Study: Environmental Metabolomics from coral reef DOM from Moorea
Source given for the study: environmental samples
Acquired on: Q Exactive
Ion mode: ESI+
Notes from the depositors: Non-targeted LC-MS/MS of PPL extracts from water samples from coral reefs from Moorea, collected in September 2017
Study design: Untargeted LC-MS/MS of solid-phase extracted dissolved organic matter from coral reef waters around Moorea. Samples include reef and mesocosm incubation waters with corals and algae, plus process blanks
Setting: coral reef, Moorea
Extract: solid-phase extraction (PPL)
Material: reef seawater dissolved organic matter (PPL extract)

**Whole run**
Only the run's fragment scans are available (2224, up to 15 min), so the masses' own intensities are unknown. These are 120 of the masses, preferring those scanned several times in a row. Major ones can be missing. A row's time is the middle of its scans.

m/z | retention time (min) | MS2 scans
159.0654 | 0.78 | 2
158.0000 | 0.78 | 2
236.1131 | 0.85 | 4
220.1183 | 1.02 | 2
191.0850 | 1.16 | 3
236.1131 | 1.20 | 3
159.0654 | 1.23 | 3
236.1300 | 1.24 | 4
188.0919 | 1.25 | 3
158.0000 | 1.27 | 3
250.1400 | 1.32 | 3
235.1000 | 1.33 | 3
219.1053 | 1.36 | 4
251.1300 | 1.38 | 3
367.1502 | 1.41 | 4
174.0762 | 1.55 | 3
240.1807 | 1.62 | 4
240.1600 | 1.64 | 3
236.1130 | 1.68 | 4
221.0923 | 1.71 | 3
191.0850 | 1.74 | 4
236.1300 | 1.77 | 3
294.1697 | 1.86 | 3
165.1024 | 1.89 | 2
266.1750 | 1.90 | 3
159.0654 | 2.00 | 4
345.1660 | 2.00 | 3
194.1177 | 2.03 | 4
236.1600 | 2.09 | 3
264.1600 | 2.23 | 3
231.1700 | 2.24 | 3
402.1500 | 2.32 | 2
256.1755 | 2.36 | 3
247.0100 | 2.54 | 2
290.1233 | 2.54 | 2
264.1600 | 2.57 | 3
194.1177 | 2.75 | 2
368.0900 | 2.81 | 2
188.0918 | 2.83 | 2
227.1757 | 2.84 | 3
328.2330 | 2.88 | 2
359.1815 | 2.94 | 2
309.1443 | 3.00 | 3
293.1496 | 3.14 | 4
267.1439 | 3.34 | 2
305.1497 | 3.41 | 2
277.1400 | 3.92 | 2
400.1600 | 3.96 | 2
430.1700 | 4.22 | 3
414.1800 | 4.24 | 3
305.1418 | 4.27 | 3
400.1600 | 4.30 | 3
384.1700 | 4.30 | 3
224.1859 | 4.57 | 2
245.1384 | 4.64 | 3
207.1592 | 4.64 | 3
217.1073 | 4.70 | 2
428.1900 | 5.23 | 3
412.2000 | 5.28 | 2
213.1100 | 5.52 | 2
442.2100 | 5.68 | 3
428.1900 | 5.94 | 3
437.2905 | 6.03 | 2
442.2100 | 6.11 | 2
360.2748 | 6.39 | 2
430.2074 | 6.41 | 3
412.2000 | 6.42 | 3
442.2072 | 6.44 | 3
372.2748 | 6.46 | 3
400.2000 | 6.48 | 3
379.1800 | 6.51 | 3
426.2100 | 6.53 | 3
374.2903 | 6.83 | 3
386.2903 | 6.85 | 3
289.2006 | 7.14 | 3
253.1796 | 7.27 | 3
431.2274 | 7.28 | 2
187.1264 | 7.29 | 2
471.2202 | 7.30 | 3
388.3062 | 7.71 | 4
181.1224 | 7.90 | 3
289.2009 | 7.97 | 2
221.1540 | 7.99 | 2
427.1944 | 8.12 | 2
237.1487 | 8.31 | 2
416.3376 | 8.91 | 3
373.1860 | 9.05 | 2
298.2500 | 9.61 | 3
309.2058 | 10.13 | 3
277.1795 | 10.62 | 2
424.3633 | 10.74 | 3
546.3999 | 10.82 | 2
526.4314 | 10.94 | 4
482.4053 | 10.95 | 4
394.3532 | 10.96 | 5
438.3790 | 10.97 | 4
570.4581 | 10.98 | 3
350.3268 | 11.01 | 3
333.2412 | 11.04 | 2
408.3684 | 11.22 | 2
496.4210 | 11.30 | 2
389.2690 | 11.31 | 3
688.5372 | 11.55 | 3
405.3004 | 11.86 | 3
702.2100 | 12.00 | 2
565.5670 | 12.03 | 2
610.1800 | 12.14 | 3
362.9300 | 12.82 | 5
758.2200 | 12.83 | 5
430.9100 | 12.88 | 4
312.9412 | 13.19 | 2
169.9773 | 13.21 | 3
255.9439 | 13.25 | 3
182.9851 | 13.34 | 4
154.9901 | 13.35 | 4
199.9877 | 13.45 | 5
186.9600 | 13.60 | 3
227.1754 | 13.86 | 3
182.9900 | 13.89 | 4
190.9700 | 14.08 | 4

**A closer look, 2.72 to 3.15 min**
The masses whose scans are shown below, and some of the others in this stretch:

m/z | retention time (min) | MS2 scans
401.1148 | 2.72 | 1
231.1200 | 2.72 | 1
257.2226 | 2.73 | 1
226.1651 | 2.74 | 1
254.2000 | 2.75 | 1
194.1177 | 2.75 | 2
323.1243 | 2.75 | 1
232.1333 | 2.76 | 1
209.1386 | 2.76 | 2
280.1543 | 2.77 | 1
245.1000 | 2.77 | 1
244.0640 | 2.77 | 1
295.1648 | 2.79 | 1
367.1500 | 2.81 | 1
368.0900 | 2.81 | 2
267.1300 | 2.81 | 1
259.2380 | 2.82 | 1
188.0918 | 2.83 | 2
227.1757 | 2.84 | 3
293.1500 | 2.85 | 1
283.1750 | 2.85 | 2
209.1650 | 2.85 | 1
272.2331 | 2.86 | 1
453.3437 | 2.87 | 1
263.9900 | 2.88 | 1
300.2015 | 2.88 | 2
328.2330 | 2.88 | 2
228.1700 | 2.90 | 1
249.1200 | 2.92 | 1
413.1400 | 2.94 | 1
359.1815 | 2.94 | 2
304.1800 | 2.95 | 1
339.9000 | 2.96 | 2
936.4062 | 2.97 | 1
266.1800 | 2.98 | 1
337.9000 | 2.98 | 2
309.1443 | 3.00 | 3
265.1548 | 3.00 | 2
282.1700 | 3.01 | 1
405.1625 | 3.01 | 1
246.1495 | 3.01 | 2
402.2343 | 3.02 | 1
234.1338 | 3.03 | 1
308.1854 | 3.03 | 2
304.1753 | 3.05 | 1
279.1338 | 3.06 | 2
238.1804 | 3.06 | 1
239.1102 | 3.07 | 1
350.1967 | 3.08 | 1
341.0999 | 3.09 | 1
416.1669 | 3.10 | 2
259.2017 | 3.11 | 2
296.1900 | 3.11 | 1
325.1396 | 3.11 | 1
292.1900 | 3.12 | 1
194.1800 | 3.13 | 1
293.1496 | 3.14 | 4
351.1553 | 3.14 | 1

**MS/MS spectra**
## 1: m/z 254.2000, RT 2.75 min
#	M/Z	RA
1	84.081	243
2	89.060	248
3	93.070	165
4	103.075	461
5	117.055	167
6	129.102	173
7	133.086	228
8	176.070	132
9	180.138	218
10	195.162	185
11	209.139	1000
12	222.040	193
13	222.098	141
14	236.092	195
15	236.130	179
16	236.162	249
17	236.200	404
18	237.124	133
Unassigned.

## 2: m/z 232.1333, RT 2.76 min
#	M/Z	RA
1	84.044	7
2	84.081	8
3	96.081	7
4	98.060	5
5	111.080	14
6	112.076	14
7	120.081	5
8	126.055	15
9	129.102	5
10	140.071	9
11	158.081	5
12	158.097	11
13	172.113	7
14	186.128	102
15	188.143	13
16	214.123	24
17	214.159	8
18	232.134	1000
Ion formula C14H18NO2+; adduct and structure open.
Peak formulas, by exact mass:
- 84.044 C4H6NO+
- 84.081 C5H10N+
- 96.081 C6H10N+
- 98.060 C5H8NO+
- 111.080 C7H11O+
- 112.076 C6H10NO+
- 120.081 C8H10N+
- 126.055 C6H8NO2+
- 140.071 C7H10NO2+ (loss of C7H8)
- 158.097 C11H12N+ (loss of C3H6O2)
- 172.113 C12H14N+ (loss of C2H4O2)
- 186.128 C13H16N+ (loss of CH2O2)
- 188.143 C13H18N+ (loss of CO2)
- 214.123 C14H16NO+ (loss of H2O)
- 232.134 precursor

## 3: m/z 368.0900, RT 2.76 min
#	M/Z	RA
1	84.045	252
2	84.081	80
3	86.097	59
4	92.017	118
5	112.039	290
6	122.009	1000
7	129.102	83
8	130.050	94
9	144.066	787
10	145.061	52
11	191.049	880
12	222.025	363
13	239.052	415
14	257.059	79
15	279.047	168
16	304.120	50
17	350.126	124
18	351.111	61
By mass alone: 145.061 C5H9N2O3+, 144.066 C6H10NO3+, 130.050 C5H8NO3+, 129.102 C6H13N2O+, 112.039 C5H6NO2+, 86.097 C5H12N+, 84.081 C5H10N+, 84.045 C4H6NO+. Commonly read as 84.045 (glutamate or glutamine fragment), though other structures fit.

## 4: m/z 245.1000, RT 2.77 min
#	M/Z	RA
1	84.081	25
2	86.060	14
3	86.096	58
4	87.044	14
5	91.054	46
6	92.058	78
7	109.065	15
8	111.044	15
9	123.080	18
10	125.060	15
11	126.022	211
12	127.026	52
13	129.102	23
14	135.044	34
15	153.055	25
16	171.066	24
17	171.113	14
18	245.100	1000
By mass alone: 171.113 C8H15N2O2+, 129.102 C6H13N2O+, 123.080 C8H11O+, 111.044 C6H7O2+, 109.065 C7H9O+, 91.054 C7H7+, 87.044 C4H7O2+, 86.096 C5H12N+, 86.060 C4H8NO+, 84.081 C5H10N+. Commonly read as 91.054 (benzyl or tropylium), 86.096 (leucine or isoleucine immonium), though other structures fit.

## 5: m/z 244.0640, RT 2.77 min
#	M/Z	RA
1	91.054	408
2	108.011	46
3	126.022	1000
[M+H]+ of C10H13NO4S; best candidate, uncertain: phenylacetyltaurine, O=C(Cc1ccccc1)NCCS(=O)(=O)O.
Peak formulas, by exact mass:
- 91.054 C7H7+
- 108.011 C2H6NO2S+
- 126.022 C2H8NO3S+
Possible structures for C10H13NO4S [M+H]+ (probability):
- phenylacetyltaurine, O=C(Cc1ccccc1)NCCS(=O)(=O)O (0.67)
- none of these (0.33)

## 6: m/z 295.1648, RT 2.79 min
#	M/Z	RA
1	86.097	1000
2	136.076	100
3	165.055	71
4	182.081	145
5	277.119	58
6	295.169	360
[M+H]+ of C15H22N2O4; a weak lead is H-Leu-Tyr-OH, CC(C)CC(N)C(=O)NC(Cc1ccc(O)cc1)C(=O)O or something close to it. Likely class: Carboxylic acids and derivatives.
Peak formulas, by exact mass:
- 86.097 C5H12N+
- 136.076 C8H10NO+
- 165.055 C9H9O3+
- 182.081 C9H12NO3+
- 295.169 precursor

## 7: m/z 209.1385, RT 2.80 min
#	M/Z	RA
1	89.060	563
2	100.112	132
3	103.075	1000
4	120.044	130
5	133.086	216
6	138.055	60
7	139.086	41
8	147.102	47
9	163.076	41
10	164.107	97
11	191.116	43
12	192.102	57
[M+H]+ of C9H20O5; best candidate, uncertain: COCCOCCOCCOCCO.
Peak formulas, by exact mass:
- 89.060 C4H9O2+
- 103.075 C5H11O2+
- 133.086 C6H13O3+ (loss of C3H8O2)
- 147.102 C7H15O3+ (loss of C2H6O2)
Possible structures for C9H20O5 [M+H]+ (probability):
- COCCOCCOCCOCCO (0.57)
- none of these (0.43)

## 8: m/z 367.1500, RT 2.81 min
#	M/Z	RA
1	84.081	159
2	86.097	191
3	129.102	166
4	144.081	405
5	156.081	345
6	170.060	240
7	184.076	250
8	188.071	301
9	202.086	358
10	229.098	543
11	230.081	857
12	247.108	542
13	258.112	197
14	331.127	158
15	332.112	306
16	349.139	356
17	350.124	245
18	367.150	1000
Likely 1-beta-D-Glucopyranosyl-L-tryptophan, NC(Cc1cn(C2OC(CO)C(O)C(O)C2O)c2ccccc12)C(=O)O or a close isomer (C17H22N2O7, [M+H]+).
Peak formulas, by exact mass:
- 84.081 C5H10N+
- 86.097 C5H12N+
- 129.102 C6H13N2O+
- 144.081 C10H10N+
- 156.081 C11H10N+
- 170.060 C11H8NO+
- 184.076 C12H10NO+
- 188.071 C11H10NO2+
- 202.086 C12H12NO2+
- 229.098 C13H13N2O2+
- 230.081 C13H12NO3+
- 247.108 C13H15N2O3+
- 258.112 C15H16NO3+
- 332.112 C17H18NO6+ (loss of H2O + NH3)
- 349.139 C17H21N2O6+ (loss of H2O)
- 350.124 C17H20NO7+ (loss of NH3)
- 367.150 precursor

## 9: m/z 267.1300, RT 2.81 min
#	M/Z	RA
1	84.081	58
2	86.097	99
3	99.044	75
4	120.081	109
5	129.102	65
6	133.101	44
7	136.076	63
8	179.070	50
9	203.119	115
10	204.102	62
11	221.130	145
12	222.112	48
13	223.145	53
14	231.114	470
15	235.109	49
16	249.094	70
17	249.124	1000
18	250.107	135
By mass alone: 129.102 C6H13N2O+, 99.044 C5H7O2+, 86.097 C5H12N+, 84.081 C5H10N+.

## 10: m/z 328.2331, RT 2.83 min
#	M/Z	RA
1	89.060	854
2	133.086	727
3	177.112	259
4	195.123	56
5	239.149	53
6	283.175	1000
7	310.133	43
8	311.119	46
[M+NH4]+ of C14H30O7; best candidate, uncertain: CCOCCOCCOCCOCCOCCOCCO. Likely class: Organooxygen compounds.
Peak formulas, by exact mass:
- 89.060 C4H9O2+
- 133.086 C6H13O3+
- 177.112 C8H17O4+
- 195.123 C8H19O5+
- 239.149 C10H23O6+ (loss of C4H11NO)
- 283.175 C12H27O7+ (loss of C2H7N)
Possible structures for C14H30O7 [M+NH4]+ (probability):
- CCOCCOCCOCCOCCOCCOCCO (0.61)
- none of these (0.39)

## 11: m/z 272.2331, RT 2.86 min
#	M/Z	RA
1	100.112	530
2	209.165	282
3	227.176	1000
Mass differences fit C2H7N to 227.176. Formula candidates: C14H30N3O2+, score 0.84. Top candidate: [M+H]+ of C14H29N3O2. Assuming C14H30N3O2+: fragment formulas: 227.176 C12H23N2O2+, 209.165 C12H21N2O+, 100.112 C6H14N+.

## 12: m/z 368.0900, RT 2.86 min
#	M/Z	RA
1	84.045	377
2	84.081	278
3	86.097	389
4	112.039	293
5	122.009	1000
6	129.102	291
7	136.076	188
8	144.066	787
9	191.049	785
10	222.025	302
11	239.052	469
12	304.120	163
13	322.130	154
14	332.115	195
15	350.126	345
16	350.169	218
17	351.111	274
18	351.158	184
By mass alone: 144.066 C6H10NO3+, 136.076 C8H10NO+, 129.102 C6H13N2O+, 112.039 C5H6NO2+, 86.097 C5H12N+, 84.081 C5H10N+, 84.045 C4H6NO+. Commonly read as 136.076 (tyrosine immonium), 86.097 (leucine or isoleucine immonium), 84.081 (lysine or pipecolate immonium), though other structures fit.

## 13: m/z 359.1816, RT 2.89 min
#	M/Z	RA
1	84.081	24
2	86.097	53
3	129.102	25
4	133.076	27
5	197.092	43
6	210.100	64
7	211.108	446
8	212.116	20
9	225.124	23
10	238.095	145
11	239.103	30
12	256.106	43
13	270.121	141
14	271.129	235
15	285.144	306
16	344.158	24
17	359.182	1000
Ion C16H27N2O7+, likely [M+H]+ of C16H26N2O7; structure open. Likely class: Carboxylic acids and derivatives.
Peak formulas, by exact mass:
- 84.081 C5H10N+
- 86.097 C5H12N+
- 129.102 C6H13N2O+
- 133.076 C8H9N2+
- 197.092 C9H13N2O3+
- 210.100 C10H14N2O3+•
- 211.108 C10H15N2O3+
- 225.124 C11H17N2O3+
- 238.095 C11H14N2O4+•
- 239.103 C11H15N2O4+
- 270.121 C12H18N2O5+•
- 271.129 C12H19N2O5+ (loss of C4H8O2)
- 285.144 C13H21N2O5+ (loss of C3H6O2)
- 359.182 precursor

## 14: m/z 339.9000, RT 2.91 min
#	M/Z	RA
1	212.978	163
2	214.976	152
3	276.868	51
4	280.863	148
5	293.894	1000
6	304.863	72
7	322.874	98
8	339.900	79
Reads as inorganic or metal-containing ion.

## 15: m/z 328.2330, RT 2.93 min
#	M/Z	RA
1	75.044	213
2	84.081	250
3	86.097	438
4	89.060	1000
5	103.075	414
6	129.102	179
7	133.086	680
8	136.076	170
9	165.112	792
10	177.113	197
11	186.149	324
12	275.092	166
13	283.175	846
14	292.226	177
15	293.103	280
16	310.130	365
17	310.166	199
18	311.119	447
Ion formula probably C14H34NO7+. A better scan would help confirm this.
Peak formulas, by exact mass:
- 75.044 C3H7O2+
- 89.060 C4H9O2+
- 103.075 C5H11O2+
- 133.086 C6H13O3+
- 165.112 C7H17O4+
- 283.175 C12H27O7+ (loss of C2H7N)

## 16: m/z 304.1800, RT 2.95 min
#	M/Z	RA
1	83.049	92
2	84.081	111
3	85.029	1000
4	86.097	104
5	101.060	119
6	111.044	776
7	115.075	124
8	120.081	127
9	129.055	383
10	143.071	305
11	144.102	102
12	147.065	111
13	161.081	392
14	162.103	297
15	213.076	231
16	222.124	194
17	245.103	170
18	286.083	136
By mass alone: 162.103 C9H12N3+, 144.102 C7H14NO2+, 120.081 C8H10N+, 115.075 C6H11O2+, 111.044 C6H7O2+, 101.060 C5H9O2+, 86.097 C5H12N+, 85.029 C4H5O2+, 84.081 C5H10N+, 83.049 C5H7O+.

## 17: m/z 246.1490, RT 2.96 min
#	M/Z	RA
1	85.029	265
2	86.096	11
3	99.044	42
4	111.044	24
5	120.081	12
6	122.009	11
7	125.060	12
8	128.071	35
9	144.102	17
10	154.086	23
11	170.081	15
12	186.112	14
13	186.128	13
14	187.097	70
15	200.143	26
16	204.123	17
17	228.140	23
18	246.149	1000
Ion C15H20NO2+, likely [M+H]+ of C15H19NO2; structure open.
Peak formulas, by exact mass:
- 85.029 C4H5O2+
- 86.096 C5H12N+
- 99.044 C5H7O2+
- 111.044 C6H7O2+
- 120.081 C8H10N+
- 125.060 C7H9O2+
- 128.071 C6H10NO2+
- 144.102 C7H14NO2+
- 154.086 C8H12NO2+ (loss of C7H8)
- 186.128 C13H16N+ (loss of C2H4O2)
- 200.143 C14H18N+ (loss of CH2O2)
- 246.149 precursor

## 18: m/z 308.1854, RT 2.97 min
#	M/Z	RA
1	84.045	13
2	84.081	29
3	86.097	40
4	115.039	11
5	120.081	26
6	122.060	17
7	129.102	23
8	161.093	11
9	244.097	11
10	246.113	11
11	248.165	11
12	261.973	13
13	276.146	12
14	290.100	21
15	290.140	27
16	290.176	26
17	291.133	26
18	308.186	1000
Ion formula probably C17H26NO4+.
Peak formulas, by exact mass:
- 84.045 C4H6NO+
- 84.081 C5H10N+
- 86.097 C5H12N+
- 115.039 C5H7O3+
- 120.081 C8H10N+
- 122.060 C7H8NO+
- 246.113 C14H16NO3+
- 248.165 C15H22NO2+ (loss of C2H4O2)
- 290.176 C17H24NO3+ (loss of H2O)
- 308.186 precursor

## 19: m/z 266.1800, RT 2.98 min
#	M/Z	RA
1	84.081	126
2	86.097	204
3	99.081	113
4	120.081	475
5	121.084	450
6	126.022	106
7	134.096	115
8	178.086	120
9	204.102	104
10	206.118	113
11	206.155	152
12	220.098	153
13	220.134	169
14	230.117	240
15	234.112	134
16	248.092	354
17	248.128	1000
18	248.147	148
By mass alone: 86.097 C5H12N+. Commonly read as 86.097 (leucine or isoleucine immonium), though other structures fit.

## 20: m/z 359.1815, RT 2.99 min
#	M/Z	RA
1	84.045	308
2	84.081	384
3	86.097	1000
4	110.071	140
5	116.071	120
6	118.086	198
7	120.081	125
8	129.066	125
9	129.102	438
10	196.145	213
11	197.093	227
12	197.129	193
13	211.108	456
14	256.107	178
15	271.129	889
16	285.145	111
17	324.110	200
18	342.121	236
Mass differences fit C6H10O5 to 197.129. By mass alone: 129.102 C6H13N2O+, 129.066 C5H9N2O2+, 120.081 C8H10N+, 118.086 C5H12NO2+, 116.071 C5H10NO2+, 110.071 C5H8N3+, 86.097 C5H12N+, 84.081 C5H10N+, 84.045 C4H6NO+. Commonly read as 86.097 (leucine or isoleucine immonium), 84.081 (lysine or pipecolate immonium), 84.045 (glutamate or glutamine fragment), though other structures fit. Formula candidates: C16H27N2O7+, score 0.29.

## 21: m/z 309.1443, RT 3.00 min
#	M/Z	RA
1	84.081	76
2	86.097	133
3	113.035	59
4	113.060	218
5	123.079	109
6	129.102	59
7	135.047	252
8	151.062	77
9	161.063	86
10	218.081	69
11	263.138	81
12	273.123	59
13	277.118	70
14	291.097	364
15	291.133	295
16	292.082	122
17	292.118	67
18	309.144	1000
Ion formula C15H21N2O5+; adduct and structure open.
Peak formulas, by exact mass:
- 84.081 C5H10N+
- 86.097 C5H12N+
- 113.035 C4H5N2O2+
- 113.060 C6H9O2+
- 129.102 C6H13N2O+
- 151.062 C8H9NO2+•
- 218.081 C12H12NO3+ (loss of C3H9NO2)
- 263.138 C14H19N2O3+ (loss of CH2O2)
- 273.123 C15H17N2O3+ (loss of 2 H2O)
- 277.118 C14H17N2O4+ (loss of CH4O)
- 291.133 C15H19N2O4+ (loss of H2O)
- 292.118 C15H18NO5+ (loss of NH3)
- 309.144 precursor

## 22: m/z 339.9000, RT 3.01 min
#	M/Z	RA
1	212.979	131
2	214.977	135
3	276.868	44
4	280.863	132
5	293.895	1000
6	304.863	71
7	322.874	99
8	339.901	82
Reads as inorganic or metal-containing ion.

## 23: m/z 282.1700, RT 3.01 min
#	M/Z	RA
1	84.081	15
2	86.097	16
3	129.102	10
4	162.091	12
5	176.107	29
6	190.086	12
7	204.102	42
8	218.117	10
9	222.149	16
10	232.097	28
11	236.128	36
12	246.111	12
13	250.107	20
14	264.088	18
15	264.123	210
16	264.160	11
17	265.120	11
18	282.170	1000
Ion C15H24NO4+, likely [M+H]+ of C15H23NO4; structure open.

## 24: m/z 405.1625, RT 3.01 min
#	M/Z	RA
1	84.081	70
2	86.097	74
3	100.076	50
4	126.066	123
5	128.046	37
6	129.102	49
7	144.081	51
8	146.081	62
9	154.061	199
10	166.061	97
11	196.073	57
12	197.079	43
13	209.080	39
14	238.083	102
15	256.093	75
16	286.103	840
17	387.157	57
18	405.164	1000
By mass alone: 154.061 C6H8N3O2+, 146.081 C6H12NO3+, 144.081 C10H10N+, 129.102 C6H13N2O+, 126.066 C5H8N3O+, 100.076 C5H10NO+, 86.097 C5H12N+, 84.081 C5H10N+.

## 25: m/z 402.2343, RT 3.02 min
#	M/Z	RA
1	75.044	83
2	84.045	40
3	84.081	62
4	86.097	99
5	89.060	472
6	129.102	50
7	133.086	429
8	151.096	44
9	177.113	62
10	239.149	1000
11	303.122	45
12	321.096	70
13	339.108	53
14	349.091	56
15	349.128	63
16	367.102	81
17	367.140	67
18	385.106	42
Ion C16H36NO10+, likely [M+NH4]+ of C16H32O10; structure open.
Peak formulas, by exact mass:
- 75.044 C3H7O2+
- 89.060 C4H9O2+
- 133.086 C6H13O3+
- 151.096 C6H15O4+
- 177.113 C8H17O4+
- 239.149 C10H23O6+

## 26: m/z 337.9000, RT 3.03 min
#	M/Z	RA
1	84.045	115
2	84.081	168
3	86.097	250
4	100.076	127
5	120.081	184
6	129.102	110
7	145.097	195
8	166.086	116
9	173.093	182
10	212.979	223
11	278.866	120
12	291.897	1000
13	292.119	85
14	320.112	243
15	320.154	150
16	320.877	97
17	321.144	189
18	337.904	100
[M+H]+ of C9H9Br2NO3; a weak lead is 3,5-Dibromo-L-tyrosine, NC(Cc1cc(Br)c(O)c(Br)c1)C(=O)O or something close to it.
Peak formulas, by exact mass:
- 84.045 C4H6NO+
- 84.081 C5H10N+
- 100.076 C5H10NO+
- 120.081 C8H10N+
- 212.979 C8H8BrNO+•
- 278.866 C7H5Br2O2+ (loss of C2H5NO)
- 291.897 C8H8Br2NO+ (loss of CH2O2)
- 320.877 C9H7Br2O3+ (loss of NH3)
- 337.904 precursor

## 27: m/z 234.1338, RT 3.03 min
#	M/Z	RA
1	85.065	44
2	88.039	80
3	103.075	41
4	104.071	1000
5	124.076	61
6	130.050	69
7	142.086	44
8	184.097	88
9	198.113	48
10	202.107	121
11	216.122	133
[M+H]+ of C10H19NO5; best candidate, uncertain: Methyl pantothenate, COC(=O)CCNC(=O)C(O)C(C)(C)CO. Likely class: Carboxylic acids and derivatives.
Peak formulas, by exact mass:
- 85.065 C5H9O+
- 88.039 C3H6NO2+
- 103.075 C5H11O2+
- 104.071 C4H10NO2+
- 124.076 C7H10NO+
- 130.050 C5H8NO3+
- 142.086 C7H12NO2+ (loss of C3H8O3)
- 184.097 C9H14NO3+
- 198.113 C10H16NO3+ (loss of 2 H2O)
- 202.107 C9H16NO4+ (loss of CH4O)
- 216.122 C10H18NO4+ (loss of H2O)
Possible structures for C10H19NO5 [M+H]+ (probability):
- Methyl pantothenate, COC(=O)CCNC(=O)C(O)C(C)(C)CO (0.63)
- none of these (0.37)

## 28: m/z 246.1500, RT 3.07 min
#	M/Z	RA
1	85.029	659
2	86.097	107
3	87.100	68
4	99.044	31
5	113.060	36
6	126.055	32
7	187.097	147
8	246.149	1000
Ion C15H20NO2+, likely [M+H]+ of C15H19NO2; structure open.
Peak formulas, by exact mass:
- 85.029 C4H5O2+
- 86.097 C5H12N+
- 99.044 C5H7O2+
- 113.060 C6H9O2+
- 126.055 C6H8NO2+
- 246.149 precursor

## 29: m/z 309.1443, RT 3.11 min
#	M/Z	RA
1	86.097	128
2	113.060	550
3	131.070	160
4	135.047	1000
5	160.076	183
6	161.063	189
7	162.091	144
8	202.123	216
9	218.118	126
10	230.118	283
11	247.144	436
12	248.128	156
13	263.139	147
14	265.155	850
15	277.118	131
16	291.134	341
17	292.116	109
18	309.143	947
Ion C15H21N2O5+, likely [M+H]+ of C15H20N2O5; structure open. A better scan would help confirm this.
Peak formulas, by exact mass:
- 86.097 C5H12N+
- 113.060 C6H9O2+
- 131.070 C6H11O3+
- 160.076 C10H10NO+
- 162.091 C10H12NO+
- 202.123 C13H16NO+
- 218.118 C13H16NO2+ (loss of C2H5NO3)
- 230.118 C14H16NO2+ (loss of CH5NO3)
- 247.144 C14H19N2O2+ (loss of CH2O3)
- 248.128 C14H18NO3+ (loss of CH3NO2)
- 263.139 C14H19N2O3+ (loss of CH2O2)
- 265.155 C14H21N2O3+ (loss of CO2)
- 277.118 C14H17N2O4+ (loss of CH4O)
- 291.134 C15H19N2O4+ (loss of H2O)
- 309.143 precursor

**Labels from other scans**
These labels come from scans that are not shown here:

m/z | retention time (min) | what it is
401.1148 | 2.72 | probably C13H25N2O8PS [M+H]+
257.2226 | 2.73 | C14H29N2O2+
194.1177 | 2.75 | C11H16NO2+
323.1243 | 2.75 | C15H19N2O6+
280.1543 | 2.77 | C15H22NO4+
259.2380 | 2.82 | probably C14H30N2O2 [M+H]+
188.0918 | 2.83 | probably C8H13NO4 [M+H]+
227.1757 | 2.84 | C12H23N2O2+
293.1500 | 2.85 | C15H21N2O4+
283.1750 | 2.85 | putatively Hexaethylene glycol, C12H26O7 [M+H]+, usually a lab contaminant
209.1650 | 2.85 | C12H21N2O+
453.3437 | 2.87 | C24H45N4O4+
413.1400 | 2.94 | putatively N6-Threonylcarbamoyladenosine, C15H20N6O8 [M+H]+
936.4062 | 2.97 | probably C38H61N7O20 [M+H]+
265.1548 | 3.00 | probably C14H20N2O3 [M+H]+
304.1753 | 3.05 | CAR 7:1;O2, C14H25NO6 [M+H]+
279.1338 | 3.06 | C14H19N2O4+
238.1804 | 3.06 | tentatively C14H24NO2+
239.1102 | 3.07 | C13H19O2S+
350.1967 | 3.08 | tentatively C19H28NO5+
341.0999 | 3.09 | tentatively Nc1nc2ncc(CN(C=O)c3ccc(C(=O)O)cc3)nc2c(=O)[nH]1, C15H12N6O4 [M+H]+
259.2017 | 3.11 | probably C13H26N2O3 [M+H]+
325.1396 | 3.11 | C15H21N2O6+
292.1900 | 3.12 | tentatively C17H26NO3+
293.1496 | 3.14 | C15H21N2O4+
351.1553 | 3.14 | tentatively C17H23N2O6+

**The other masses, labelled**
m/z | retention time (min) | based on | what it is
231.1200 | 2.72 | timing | probably [M+Na]+ of the molecule that gives 209.1386 (tentatively COCCOCCOCCOCCO), usually a lab contaminant
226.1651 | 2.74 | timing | probably [M+NH4]+ of the molecule that gives 209.1386 (tentatively COCCOCCOCCOCCO), usually a lab contaminant
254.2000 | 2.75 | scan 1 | unknown
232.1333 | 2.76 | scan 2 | C14H18NO2+
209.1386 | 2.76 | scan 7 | tentatively COCCOCCOCCOCCO, C9H20O5 [M+H]+, usually a lab contaminant
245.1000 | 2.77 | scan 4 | unknown
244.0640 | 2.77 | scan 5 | tentatively phenylacetyltaurine, C10H13NO4S [M+H]+
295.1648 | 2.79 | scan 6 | tentatively H-Leu-Tyr-OH or an isomer, C15H22N2O4 [M+H]+
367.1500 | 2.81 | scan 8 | likely 1-beta-D-Glucopyranosyl-L-tryptophan or an isomer, C17H22N2O7 [M+H]+
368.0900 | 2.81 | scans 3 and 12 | unknown
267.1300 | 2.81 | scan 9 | unknown
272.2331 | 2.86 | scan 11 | unknown
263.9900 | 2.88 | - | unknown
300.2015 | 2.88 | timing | probably [M+NH4]+ of the molecule that gives 283.1750 (putatively Hexaethylene glycol), usually a lab contaminant
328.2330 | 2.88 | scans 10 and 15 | tentatively CCOCCOCCOCCOCCOCCOCCO, C14H30O7 [M+NH4]+, usually a lab contaminant
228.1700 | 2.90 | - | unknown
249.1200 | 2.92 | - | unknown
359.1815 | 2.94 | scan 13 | probably C16H26N2O7 [M+H]+
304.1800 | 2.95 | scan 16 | unknown
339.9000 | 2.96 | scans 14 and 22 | probably an inorganic or metal-containing ion
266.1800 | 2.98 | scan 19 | unknown
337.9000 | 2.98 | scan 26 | tentatively 3,5-Dibromo-L-tyrosine or an isomer, C9H9Br2NO3 [M+H]+
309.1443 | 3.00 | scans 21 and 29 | probably C15H20N2O5 [M+H]+
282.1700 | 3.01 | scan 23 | probably C15H23NO4 [M+H]+
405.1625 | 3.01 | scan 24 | unknown
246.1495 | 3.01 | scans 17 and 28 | probably C15H19NO2 [M+H]+
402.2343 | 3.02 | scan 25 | probably C16H32O10 [M+NH4]+
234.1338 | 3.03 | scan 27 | tentatively Methyl pantothenate, C10H19NO5 [M+H]+
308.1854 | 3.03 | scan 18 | tentatively C17H26NO4+
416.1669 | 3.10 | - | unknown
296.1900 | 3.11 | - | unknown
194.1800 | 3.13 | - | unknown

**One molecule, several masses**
- At 2.76 min, 3 masses probably come from one molecule, tentatively COCCOCCOCCOCCO (C9H20O5), usually a lab contaminant: 209.1386 [M+H]+, 231.1200 [M+Na]+ and 226.1651 [M+NH4]+.
- At 2.85 min, 2 masses probably come from one molecule, putatively Hexaethylene glycol (C12H26O7), usually a lab contaminant: 283.1750 [M+H]+ and 300.2015 [M+NH4]+.